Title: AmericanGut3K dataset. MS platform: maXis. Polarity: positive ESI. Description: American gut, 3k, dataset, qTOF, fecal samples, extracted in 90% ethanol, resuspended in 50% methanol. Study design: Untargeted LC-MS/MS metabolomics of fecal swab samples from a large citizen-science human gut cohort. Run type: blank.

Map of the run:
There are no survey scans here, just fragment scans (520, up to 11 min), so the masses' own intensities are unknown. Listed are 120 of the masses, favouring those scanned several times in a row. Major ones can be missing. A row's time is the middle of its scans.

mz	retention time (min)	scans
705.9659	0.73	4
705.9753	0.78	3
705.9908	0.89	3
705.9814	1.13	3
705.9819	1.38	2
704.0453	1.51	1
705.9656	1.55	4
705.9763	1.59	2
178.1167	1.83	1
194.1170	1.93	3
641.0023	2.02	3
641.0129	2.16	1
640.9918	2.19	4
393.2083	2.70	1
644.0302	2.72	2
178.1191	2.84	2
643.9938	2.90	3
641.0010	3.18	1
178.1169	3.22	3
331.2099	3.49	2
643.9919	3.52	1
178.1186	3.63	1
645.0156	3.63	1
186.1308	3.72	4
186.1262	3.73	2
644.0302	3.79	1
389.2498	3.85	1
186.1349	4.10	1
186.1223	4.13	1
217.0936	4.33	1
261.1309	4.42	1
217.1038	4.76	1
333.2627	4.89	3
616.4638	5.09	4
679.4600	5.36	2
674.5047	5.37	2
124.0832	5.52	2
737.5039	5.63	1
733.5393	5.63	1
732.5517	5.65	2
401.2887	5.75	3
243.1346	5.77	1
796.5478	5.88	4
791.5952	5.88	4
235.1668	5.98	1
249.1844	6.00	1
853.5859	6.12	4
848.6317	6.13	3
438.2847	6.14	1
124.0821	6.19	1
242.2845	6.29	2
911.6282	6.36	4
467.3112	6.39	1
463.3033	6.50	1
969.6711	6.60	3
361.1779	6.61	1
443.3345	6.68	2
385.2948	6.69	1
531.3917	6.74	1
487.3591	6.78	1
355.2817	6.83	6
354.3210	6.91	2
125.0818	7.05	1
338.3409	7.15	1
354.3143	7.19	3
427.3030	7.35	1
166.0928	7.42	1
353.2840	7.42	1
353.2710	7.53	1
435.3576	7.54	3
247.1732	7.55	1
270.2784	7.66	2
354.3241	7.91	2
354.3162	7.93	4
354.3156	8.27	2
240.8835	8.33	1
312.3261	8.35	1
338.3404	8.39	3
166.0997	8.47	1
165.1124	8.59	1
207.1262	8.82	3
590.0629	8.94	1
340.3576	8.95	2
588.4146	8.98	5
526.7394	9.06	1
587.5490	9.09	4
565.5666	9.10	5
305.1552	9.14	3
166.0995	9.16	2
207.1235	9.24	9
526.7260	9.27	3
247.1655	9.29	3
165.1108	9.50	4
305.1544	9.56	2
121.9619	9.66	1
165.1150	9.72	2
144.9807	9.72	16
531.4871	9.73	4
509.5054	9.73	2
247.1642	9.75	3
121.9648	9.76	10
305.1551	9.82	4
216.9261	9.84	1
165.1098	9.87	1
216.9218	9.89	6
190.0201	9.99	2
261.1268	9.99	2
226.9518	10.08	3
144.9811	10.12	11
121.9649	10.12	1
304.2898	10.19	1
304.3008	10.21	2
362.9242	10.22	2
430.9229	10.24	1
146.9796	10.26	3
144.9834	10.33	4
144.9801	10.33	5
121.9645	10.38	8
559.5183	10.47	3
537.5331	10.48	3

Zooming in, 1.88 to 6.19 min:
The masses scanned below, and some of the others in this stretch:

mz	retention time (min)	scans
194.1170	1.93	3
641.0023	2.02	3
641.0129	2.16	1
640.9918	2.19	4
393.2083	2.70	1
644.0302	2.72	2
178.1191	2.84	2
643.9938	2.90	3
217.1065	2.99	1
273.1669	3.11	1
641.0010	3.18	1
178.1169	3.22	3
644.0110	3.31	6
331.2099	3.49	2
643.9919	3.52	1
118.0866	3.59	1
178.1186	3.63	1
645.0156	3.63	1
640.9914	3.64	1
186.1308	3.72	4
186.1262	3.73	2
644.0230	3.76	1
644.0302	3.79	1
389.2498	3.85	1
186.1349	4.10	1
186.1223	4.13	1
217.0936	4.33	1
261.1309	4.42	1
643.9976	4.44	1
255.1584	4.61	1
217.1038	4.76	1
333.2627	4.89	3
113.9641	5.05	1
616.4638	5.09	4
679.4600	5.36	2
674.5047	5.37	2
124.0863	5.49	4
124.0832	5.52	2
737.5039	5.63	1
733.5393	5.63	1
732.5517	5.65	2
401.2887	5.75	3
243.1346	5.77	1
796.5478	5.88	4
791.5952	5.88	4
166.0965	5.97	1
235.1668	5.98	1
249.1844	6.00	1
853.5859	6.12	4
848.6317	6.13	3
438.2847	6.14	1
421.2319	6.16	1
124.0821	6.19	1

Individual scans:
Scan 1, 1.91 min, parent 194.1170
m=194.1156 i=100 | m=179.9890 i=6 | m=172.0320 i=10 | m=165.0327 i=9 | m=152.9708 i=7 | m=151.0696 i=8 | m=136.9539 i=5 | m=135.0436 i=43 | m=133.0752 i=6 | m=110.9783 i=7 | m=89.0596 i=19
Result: Losses from the precursor: C3H9N to 135.0436. Fragments with one fitting formula: 133.0752 C8H9N2+, 89.0596 C4H9O2+. Ranked ion formulas (unconfirmed): C11H16NO2+ 0.09. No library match.

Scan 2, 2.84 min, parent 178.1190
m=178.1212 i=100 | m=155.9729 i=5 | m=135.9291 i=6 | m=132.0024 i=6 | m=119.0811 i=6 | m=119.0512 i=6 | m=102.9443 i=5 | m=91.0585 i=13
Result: Best ion formula, uncertain: C9H17NNaO+. This scan alone may not settle the call.

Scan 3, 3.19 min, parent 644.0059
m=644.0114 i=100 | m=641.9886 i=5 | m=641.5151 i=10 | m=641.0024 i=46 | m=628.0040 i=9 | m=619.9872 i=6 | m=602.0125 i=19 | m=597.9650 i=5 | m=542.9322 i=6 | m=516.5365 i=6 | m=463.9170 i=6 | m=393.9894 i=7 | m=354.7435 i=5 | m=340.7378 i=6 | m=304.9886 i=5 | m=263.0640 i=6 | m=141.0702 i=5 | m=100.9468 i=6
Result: Losses from the precursor: C2H6O to 597.9650. Fragments with one fitting formula: 141.0702 C11H9+. No confident formula. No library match.

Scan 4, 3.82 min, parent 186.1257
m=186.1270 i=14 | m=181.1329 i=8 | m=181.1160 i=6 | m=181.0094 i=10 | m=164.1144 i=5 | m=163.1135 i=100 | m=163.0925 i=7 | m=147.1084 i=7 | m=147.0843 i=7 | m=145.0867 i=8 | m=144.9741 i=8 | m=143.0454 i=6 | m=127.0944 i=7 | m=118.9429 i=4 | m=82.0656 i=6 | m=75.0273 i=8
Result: Fragments with one fitting formula: 145.0867 C7H13O3+, 82.0656 C5H8N+. No confident formula. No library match.

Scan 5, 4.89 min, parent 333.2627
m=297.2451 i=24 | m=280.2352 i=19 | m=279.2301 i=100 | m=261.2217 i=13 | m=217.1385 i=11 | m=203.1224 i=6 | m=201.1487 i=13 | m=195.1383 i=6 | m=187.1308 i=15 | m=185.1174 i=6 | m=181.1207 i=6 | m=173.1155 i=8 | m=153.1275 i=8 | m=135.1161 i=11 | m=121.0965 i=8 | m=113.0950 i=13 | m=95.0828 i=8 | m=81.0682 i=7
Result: Ion formula C18H37O5+; adduct and structure open. This scan alone may not settle the call. Estimated probability 0.93.
Chance of each structure for C18H36O5 [M+H]+: 0.11 Isophloionolic acid, O=C(O)CCCCCCCC(O)C(O)CCCCCCCCO; 0.05 9,10,13-trihydroxystearic acid, CCCCCC(O)CCC(O)C(O)CCCCCCCC(=O)O; 0.03 9,10,12-trihydroxyoctadecanoic acid, CCCCCCC(O)CC(O)C(O)CCCCCCCC(=O)O; 0.81 something else
Peak assignments: m/z 279.2301 C18H31O2+ (loss of 3 H2O); m/z 261.2217 C18H29O+; m/z 201.1487 C11H21O3+ (loss of C7H16O2); m/z 153.1275 C10H17O+; m/z 135.1161 C10H15+; m/z 113.0950 C7H13O+

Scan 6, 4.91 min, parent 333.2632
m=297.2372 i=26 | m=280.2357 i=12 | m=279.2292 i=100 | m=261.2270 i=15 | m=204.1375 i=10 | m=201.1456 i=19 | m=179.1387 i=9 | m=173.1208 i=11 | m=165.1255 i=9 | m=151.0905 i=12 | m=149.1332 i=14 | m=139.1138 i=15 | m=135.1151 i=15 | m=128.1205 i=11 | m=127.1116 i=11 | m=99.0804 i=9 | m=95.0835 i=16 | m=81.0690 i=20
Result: Best ion formula, uncertain: C18H37O5+. This scan alone may not settle the call.

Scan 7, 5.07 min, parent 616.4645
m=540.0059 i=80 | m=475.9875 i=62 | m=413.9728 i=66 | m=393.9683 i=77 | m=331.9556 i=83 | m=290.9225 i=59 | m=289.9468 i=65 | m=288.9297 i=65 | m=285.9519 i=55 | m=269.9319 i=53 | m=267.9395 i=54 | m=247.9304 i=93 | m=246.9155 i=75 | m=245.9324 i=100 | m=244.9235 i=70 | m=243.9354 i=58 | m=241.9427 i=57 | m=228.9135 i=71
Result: Best ion formula, uncertain: C30H66NO11+. This scan alone may not settle the call. Much of the strong signal is not assigned to this ion.

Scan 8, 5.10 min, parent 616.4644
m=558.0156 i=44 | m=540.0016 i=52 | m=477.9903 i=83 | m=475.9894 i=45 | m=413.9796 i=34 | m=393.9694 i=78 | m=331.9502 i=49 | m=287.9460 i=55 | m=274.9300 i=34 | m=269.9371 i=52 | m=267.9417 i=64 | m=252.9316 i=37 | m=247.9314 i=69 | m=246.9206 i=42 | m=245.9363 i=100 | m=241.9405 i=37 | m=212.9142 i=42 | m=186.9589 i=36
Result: Best ion formula, uncertain: C30H66NO11+. This scan alone may not settle the call. Much of the strong signal is not assigned to this ion.

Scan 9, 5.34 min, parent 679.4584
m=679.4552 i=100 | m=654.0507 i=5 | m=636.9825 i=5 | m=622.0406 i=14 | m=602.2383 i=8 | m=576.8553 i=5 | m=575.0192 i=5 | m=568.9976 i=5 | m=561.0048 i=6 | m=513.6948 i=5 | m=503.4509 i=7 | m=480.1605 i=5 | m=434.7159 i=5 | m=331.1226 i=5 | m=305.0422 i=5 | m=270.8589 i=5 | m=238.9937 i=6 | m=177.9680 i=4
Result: Best ion formula, uncertain: C33H68NaO12+. This ion alone may not settle the call.

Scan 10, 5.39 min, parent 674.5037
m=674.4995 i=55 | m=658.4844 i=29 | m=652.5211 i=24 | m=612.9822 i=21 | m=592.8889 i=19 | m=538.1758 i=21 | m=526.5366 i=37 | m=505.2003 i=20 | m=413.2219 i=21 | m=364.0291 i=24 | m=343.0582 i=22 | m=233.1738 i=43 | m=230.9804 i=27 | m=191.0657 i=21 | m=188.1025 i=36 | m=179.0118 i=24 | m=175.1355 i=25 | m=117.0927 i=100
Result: Ion formula C33H72NO12+; adduct and structure open. This scan alone may not settle the call. Much of the strong signal is not assigned to this ion.

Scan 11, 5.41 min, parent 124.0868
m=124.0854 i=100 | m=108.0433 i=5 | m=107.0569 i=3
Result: Best ion formula, uncertain: C6H10N3+. This scan alone may not settle the call.

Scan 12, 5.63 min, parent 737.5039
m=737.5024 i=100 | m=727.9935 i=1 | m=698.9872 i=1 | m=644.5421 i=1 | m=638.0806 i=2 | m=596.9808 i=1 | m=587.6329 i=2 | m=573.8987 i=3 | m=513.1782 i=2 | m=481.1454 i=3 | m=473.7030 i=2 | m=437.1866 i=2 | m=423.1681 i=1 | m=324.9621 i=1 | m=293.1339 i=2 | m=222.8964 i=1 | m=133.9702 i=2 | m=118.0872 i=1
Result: Ion formula C36H74NaO13+; adduct and structure open. This ion alone may not settle the call.

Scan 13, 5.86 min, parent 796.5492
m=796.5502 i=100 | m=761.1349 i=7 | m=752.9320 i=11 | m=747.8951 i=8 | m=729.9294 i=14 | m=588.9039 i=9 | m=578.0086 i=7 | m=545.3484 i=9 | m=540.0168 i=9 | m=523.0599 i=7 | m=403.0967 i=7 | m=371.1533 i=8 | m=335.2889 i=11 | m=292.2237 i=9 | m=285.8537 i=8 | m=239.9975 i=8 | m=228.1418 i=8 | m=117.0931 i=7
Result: Best ion formula, uncertain: C42H80NNaO9P+. This ion alone may not settle the call.

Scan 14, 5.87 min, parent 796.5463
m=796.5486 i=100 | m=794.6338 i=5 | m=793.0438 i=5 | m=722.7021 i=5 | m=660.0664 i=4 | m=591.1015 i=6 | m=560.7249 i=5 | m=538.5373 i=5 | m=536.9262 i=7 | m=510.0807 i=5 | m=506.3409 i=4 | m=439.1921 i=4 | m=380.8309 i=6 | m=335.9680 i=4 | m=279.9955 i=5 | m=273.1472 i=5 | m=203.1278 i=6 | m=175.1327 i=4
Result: Best ion formula, uncertain: C42H80NNaO9P+. This ion alone may not settle the call.

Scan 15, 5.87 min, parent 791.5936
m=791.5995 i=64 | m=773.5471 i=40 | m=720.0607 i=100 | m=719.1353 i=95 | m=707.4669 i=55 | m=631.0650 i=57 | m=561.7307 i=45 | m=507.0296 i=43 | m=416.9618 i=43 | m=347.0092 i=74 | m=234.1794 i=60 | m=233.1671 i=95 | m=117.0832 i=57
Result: Best ion formula, uncertain: C42H84N2O9P+. This scan alone may not settle the call.

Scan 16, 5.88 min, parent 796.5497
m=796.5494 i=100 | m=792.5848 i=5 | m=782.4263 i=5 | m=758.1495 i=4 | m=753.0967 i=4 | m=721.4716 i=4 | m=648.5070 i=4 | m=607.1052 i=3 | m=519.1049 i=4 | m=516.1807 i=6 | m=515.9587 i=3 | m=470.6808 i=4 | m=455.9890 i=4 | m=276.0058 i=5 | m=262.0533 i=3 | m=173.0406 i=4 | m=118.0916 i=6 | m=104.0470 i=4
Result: Best ion formula, uncertain: C42H80NNaO9P+. This ion alone may not settle the call.

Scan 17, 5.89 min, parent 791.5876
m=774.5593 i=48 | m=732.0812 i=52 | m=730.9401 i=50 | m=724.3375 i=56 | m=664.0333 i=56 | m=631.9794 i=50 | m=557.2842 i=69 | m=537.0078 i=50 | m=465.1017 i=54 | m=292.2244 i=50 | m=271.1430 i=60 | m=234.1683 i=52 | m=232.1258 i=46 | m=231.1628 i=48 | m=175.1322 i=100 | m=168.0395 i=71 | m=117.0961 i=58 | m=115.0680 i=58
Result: Best ion formula, uncertain: C42H84N2O9P+. This scan alone may not settle the call.

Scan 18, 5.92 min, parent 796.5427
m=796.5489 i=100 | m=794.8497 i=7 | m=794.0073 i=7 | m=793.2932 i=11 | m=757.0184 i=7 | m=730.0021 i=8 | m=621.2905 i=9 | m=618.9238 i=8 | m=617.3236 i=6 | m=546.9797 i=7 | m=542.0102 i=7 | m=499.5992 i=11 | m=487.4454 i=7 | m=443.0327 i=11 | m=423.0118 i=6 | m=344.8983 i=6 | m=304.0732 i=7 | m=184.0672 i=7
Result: Best ion formula, uncertain: C42H80NNaO9P+. This ion alone may not settle the call.

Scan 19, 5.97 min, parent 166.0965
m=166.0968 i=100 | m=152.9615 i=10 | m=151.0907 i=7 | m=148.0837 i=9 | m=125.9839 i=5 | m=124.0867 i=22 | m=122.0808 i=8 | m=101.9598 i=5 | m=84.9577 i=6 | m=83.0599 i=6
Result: Losses from the precursor: C2H2O to 124.0867. Fragments with one fitting formula: 83.0599 C4H7N2+. No confident formula. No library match.

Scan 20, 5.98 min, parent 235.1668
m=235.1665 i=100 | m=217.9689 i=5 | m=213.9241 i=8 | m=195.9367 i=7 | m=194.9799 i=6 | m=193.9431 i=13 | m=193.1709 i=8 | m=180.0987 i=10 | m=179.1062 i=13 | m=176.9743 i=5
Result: Best ion formula, uncertain: C13H24NaO2+.

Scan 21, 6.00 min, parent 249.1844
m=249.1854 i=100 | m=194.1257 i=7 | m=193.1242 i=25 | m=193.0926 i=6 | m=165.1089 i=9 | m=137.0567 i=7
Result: C16H25O2+; most likely C16H24O2 as [M+H]+. No structure assigned.

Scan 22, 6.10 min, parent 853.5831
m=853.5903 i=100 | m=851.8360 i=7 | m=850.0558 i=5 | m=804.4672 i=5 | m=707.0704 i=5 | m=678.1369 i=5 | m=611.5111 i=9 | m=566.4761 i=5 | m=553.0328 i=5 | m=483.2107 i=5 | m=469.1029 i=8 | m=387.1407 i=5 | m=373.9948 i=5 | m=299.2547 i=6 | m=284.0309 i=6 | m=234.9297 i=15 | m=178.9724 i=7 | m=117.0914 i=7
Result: Best ion formula, uncertain: C42H86NaO15+. This ion alone may not settle the call.

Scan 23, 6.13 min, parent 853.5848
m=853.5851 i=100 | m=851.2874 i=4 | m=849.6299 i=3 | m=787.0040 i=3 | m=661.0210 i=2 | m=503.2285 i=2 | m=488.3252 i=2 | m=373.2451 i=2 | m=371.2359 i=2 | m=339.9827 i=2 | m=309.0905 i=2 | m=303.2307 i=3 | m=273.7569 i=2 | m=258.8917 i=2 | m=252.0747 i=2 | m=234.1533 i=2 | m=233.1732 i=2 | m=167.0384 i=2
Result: Best ion formula, uncertain: C42H86NaO15+. This ion alone may not settle the call.

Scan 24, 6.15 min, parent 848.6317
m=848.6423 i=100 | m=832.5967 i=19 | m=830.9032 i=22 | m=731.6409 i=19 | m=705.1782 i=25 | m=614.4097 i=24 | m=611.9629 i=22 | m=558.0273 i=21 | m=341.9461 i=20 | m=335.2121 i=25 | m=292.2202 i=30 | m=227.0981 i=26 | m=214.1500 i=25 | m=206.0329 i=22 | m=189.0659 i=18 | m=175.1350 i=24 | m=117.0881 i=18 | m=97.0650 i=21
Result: Best ion formula, uncertain: C42H90NO15+. This scan alone may not settle the call.

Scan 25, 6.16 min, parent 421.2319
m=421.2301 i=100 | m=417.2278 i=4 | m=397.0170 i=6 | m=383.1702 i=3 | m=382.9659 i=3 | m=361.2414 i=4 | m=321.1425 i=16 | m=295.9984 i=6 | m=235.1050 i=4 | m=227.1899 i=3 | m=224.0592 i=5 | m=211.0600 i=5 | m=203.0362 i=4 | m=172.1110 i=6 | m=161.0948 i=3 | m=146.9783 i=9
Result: [M+Na]+ of C18H39O7P, probably Tri(butoxyethyl)phosphate, CCCCOCCOP(=O)(OCCOCCCC)OCCOCCCC.

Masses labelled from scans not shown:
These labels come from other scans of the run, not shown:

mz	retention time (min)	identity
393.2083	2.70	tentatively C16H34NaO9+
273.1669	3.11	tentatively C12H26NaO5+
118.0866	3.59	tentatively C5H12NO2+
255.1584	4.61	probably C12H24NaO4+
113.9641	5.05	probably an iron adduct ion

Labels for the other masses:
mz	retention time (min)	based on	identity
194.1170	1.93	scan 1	not assigned
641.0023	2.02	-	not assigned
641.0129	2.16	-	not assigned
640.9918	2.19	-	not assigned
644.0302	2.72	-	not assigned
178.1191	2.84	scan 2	tentatively C9H17NNaO+
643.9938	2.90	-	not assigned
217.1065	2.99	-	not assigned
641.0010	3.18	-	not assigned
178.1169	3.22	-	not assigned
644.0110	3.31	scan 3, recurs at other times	not assigned (perhaps background, or a peak's tail)
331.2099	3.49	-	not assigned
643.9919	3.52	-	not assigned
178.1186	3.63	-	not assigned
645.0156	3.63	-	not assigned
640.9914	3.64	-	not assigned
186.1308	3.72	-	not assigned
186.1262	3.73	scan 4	not assigned
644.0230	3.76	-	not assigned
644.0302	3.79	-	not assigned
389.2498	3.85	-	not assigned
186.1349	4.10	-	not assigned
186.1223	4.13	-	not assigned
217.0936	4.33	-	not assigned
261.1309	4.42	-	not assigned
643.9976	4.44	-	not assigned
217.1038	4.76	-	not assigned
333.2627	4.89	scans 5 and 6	probably C18H37O5+
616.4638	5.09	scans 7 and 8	tentatively C30H66NO11+ (the spectrum may be mixed)
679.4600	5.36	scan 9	tentatively C33H68NaO12+
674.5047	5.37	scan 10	probably C33H72NO12+ (the spectrum may be mixed)
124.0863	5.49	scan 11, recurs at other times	tentatively C6H10N3+ (perhaps background, or a peak's tail)
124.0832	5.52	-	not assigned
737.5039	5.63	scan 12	probably C36H74NaO13+
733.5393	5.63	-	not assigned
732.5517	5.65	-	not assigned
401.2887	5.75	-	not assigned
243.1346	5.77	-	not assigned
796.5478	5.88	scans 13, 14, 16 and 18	tentatively C42H80NNaO9P+
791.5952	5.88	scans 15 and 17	tentatively C42H84N2O9P+
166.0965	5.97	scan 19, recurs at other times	not assigned (perhaps background, or a peak's tail)
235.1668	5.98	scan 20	tentatively C13H24NaO2+
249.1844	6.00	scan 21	probably C16H24O2 [M+H]+
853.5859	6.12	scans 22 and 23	tentatively C42H86NaO15+
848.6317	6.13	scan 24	tentatively C42H90NO15+
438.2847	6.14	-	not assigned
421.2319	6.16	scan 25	likely Tri(butoxyethyl)phosphate, C18H39O7P [M+Na]+, usually a lab contaminant
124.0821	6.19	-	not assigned